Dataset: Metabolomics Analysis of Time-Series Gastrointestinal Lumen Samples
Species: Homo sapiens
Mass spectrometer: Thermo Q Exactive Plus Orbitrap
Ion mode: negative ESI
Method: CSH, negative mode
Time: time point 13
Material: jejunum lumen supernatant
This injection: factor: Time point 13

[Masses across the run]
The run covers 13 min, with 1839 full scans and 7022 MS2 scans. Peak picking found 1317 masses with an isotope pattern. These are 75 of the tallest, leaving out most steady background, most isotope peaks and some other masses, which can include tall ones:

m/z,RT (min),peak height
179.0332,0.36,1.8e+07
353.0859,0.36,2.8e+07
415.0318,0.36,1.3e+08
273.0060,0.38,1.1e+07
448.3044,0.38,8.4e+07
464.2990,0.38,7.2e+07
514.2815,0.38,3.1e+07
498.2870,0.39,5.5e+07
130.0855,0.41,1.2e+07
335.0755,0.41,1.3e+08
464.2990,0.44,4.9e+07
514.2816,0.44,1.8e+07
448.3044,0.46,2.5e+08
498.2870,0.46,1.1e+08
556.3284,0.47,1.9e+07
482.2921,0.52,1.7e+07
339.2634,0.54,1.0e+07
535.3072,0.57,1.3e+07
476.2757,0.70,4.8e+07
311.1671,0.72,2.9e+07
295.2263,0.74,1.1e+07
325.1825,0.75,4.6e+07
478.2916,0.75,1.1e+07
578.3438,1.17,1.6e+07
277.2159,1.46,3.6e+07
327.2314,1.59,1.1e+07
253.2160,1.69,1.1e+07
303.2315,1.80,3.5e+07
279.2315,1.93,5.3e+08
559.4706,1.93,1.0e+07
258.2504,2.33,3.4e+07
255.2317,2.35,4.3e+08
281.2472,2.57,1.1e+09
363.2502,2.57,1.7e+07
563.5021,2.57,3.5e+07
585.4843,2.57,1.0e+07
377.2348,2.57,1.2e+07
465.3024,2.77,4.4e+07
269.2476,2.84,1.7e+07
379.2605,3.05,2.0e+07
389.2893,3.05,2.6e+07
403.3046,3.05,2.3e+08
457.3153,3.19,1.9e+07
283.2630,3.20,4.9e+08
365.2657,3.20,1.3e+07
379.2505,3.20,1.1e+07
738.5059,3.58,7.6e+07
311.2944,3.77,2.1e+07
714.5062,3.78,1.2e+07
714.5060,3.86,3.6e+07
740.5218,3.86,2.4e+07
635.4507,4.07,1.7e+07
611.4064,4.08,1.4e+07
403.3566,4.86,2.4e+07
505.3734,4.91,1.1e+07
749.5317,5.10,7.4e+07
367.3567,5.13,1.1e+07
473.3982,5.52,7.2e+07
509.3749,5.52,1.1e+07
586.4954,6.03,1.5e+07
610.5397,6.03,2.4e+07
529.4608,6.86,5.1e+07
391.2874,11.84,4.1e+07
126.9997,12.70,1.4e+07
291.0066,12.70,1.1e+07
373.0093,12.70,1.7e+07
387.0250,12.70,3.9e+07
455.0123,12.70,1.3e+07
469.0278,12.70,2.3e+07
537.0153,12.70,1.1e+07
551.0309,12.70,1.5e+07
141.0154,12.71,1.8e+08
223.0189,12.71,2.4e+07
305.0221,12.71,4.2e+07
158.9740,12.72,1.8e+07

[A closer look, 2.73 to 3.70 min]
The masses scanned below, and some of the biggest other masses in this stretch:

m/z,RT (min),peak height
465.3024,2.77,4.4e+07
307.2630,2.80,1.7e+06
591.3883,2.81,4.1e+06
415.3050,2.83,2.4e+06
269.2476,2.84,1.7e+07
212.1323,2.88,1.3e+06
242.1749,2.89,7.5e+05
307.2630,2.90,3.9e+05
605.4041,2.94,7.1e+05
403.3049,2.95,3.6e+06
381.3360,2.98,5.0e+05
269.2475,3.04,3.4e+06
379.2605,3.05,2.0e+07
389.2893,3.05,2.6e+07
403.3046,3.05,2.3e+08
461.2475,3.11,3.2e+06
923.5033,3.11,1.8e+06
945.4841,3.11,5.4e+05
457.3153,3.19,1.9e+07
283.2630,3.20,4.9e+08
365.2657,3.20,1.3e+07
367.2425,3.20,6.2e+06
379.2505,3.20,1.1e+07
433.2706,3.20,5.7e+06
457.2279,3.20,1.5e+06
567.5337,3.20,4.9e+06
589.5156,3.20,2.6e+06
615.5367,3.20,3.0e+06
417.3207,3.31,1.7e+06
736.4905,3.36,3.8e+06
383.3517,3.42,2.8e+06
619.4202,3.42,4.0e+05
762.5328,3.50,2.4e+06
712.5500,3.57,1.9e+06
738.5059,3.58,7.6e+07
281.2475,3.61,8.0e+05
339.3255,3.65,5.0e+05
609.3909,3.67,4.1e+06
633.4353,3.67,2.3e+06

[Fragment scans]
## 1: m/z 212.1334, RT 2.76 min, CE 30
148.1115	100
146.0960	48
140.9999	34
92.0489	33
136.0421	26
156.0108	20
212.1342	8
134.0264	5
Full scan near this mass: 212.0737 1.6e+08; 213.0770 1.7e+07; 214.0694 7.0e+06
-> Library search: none. No formula scored well. The spectrum may be mixed.

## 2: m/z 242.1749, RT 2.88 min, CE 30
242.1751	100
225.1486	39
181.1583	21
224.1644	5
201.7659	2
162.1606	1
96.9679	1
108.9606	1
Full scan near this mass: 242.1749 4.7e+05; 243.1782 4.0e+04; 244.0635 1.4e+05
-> Likely formula C13H25NO3 ([M-H]-, ion C13H24NO3-).
Peak formulas, by exact mass:
  181.1583 C12H21O-
  224.1644 C13H22NO2-
  225.1486 C13H21O3-
  242.1751 C13H24NO3- (precursor)
Chance of each structure for C13H25NO3 [M-H]-:
  13-amino-13-oxotridecanoic acid, NC(=O)CCCCCCCCCCCC(=O)O (in silico): 17%
  none of these: 83%

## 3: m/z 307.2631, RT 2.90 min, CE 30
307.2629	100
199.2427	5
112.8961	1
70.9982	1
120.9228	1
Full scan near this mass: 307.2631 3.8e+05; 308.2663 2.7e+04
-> Composition C20H35O2-; not identified further.
Peak formulas, by exact mass:
  199.2427 C14H31-
  307.2629 C20H35O2- (precursor)

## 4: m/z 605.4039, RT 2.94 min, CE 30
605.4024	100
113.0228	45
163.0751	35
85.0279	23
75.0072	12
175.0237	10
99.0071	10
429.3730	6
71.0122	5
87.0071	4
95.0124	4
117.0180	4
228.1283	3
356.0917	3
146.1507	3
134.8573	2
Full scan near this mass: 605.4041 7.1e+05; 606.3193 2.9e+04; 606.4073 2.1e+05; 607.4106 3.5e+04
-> Likely formula C35H58O8 ([M-H]-, ion C35H57O8-).
Peak formulas, by exact mass:
  75.0072 C2H3O3-
  85.0279 C4H5O2-
  95.0124 C5H3O2-
  99.0071 C4H3O3-
  113.0228 C5H5O3-
  117.0180 C4H5O4-
  163.0751 C10H11O2-
  175.0237 C6H7O6-
  429.3730 C29H49O2-
  605.4024 C35H57O8- (precursor)
Chance of each structure for C35H58O8 [M-H]-:
  Cc1c(C)c2c(c(C)c1OC1OC(C(=O)O)C(O)C(O)C1O)CCC(C)(CCCC(C)CCCC(C)CCCC(C)C)O2 (in silico): 18%
  none of these: 82%

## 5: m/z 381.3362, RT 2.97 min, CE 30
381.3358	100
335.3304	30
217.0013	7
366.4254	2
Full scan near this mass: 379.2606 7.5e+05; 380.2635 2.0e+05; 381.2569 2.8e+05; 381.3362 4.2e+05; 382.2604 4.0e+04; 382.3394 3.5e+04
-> Composition C24H45O3-; not identified further.
Peak formulas, by exact mass:
  335.3304 C23H43O-
  381.3358 C24H45O3- (precursor)

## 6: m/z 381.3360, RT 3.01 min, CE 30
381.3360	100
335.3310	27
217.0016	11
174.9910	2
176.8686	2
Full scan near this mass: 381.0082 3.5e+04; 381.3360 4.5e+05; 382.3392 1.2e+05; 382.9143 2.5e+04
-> Composition C24H45O3-; not identified further.
Peak formulas, by exact mass:
  335.3310 C23H43O-
  381.3360 C24H45O3- (precursor)

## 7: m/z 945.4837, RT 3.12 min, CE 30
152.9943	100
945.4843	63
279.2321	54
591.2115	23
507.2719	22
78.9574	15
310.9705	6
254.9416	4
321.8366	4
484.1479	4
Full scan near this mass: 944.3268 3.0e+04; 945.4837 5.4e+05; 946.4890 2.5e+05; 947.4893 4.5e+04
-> DLCL 36:4, CCCCCC=CC=CCCCCCCCCC(=O)OCC(O)COP(=O)(O)OCC(O)COP(=O)(O)OCC(O)COC(=O)CCCCCCCCC=CC=CCCCCC or a close isomer (C45H82O15P2, [M+Na-2H]-). Class: Glycerophospholipids. This ion alone may not settle the call.
Peak formulas, by exact mass:
  254.9416 C3H6NaO8P2-
  279.2321 C18H31O2-
  945.4843 C45H80NaO15P2- (precursor)

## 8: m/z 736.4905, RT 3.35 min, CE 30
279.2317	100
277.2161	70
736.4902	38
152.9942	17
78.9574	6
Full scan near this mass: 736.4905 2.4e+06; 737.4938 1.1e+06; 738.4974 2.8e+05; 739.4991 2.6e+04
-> Likely formula C41H72NO8P ([M-H]-, ion C41H71NO8P-).
Peak formulas, by exact mass:
  152.9942 C3H6O5P-
  277.2161 C18H29O2-
  279.2317 C18H31O2-
  736.4902 C41H71NO8P- (precursor)
Chance of each structure for C41H72NO8P [M-H]-:
  CCC=CCC=CCC=CCCCCCCCC(=O)OCC(O)COP(=O)(O)OCCNC(=O)CCCCCCCC=CCC=CCCCCC: 29%
  none of these: 71%

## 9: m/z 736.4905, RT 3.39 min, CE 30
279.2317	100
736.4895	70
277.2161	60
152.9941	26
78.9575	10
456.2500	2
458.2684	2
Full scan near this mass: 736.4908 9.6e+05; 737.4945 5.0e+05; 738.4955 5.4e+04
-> Likely formula C41H72NO8P ([M-H]-, ion C41H71NO8P-).
Peak formulas, by exact mass:
  78.9575 O3P-
  152.9941 C3H6O5P-
  277.2161 C18H29O2-
  279.2317 C18H31O2-
  736.4895 C41H71NO8P- (precursor)
Chance of each structure for C41H72NO8P [M-H]-:
  CCC=CCC=CCC=CCCCCCCCC(=O)OCC(O)COP(=O)(O)OCCNC(=O)CCCCCCCC=CCC=CCCCCC: 29%
  none of these: 71%

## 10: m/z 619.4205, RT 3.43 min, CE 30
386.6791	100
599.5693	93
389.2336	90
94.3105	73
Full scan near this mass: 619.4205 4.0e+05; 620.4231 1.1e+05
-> Ion formula probably C36H59O8-. Some main peaks are unassigned, so the spectrum may be mixed.

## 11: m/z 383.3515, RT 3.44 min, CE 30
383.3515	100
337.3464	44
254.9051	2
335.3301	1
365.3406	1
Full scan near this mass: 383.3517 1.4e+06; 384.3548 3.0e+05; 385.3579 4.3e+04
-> Composition C24H47O3-; not identified further. Class: Fatty Acyls.
Peak formulas, by exact mass:
  337.3464 C23H45O-
  383.3515 C24H47O3- (precursor)

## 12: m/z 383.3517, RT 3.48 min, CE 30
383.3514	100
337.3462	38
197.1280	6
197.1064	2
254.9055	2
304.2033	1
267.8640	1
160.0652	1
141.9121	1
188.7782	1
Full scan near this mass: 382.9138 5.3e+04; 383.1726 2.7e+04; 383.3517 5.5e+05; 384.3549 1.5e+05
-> Composition C24H47O3-; not identified further.
Peak formulas, by exact mass:
  337.3462 C23H45O-
  383.3514 C24H47O3- (precursor)

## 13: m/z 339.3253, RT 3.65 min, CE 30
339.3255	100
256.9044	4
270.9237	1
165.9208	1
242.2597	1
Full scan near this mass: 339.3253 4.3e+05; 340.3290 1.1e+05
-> Ion formula probably C22H43O2-.

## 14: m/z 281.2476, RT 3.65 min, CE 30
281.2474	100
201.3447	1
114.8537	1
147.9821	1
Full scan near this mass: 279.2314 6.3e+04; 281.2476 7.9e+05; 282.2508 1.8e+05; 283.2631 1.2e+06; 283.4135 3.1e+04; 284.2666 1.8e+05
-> Ion formula probably C18H33O2-. This scan alone may not settle the call.

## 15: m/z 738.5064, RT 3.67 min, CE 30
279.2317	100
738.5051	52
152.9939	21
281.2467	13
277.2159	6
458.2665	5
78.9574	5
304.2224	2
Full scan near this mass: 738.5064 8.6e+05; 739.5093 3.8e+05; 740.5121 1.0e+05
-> Composition C41H73NO8P-; not identified further. Class: Glycerophospholipids.
Peak formulas, by exact mass:
  152.9939 C3H6O5P-
  277.2159 C18H29O2-
  279.2317 C18H31O2-
  281.2467 C18H33O2-
  458.2665 C23H41NO6P-
  738.5051 C41H73NO8P- (precursor)

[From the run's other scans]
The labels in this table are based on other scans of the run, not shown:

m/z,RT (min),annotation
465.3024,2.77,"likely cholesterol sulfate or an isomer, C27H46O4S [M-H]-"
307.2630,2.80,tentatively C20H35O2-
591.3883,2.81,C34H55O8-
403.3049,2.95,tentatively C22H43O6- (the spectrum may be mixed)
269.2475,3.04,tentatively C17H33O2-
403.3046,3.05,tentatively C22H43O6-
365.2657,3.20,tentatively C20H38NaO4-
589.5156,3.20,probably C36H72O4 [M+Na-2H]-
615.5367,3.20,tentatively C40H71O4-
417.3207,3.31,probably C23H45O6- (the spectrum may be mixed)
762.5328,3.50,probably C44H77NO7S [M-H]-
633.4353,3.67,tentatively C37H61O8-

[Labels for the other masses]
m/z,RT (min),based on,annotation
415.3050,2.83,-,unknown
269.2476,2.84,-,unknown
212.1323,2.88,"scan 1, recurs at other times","unknown (perhaps background, or a peak's tail)"
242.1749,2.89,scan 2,probably C13H25NO3 [M-H]-
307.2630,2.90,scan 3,C20H35O2-
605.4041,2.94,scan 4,probably C35H58O8 [M-H]-
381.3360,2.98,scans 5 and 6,C24H45O3-
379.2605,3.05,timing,probably [M+Cl]- of the molecule that gives 403.3046 (tentatively C20H40O4)
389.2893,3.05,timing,probably [M+HCOO]- of the molecule that gives 403.3046 (tentatively C20H40O4)
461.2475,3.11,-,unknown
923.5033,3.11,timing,probably [M-H]- of the molecule that gives 945.4841 (likely DLCL 36:4 or an isomer)
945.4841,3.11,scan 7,"likely DLCL 36:4 or an isomer, C45H82O15P2 [M+Na-2H]-"
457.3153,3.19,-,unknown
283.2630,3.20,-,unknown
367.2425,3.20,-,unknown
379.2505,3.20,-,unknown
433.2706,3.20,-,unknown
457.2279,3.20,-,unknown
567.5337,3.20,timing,probably [M-H]- of the molecule that gives 589.5156 (C36H72O4)
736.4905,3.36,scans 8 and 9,probably C41H72NO8P [M-H]-
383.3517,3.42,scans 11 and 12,C24H47O3-
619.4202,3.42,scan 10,tentatively C36H59O8- (the spectrum may be mixed)
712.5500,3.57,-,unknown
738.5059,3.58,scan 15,C41H73NO8P-
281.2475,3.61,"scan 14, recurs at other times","tentatively C18H33O2- (perhaps background, or a peak's tail)"
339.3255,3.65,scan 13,tentatively C22H43O2-
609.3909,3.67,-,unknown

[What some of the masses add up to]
- At 3.05 min, 3 masses probably come from one molecule, C20H40O4: 403.3046 [M+CH3COO]-, 389.2893 [M+HCOO]- and 379.2605 [M+Cl]-.
- At 3.11 min, 2 masses probably come from one molecule, likely DLCL 36:4 or an isomer (C45H82O15P2): 945.4841 [M+Na-2H]- and 923.5033 [M-H]-.
- At 3.20 min, 2 masses probably come from one molecule, C36H72O4: 589.5156 [M+Na-2H]- and 567.5337 [M-H]-.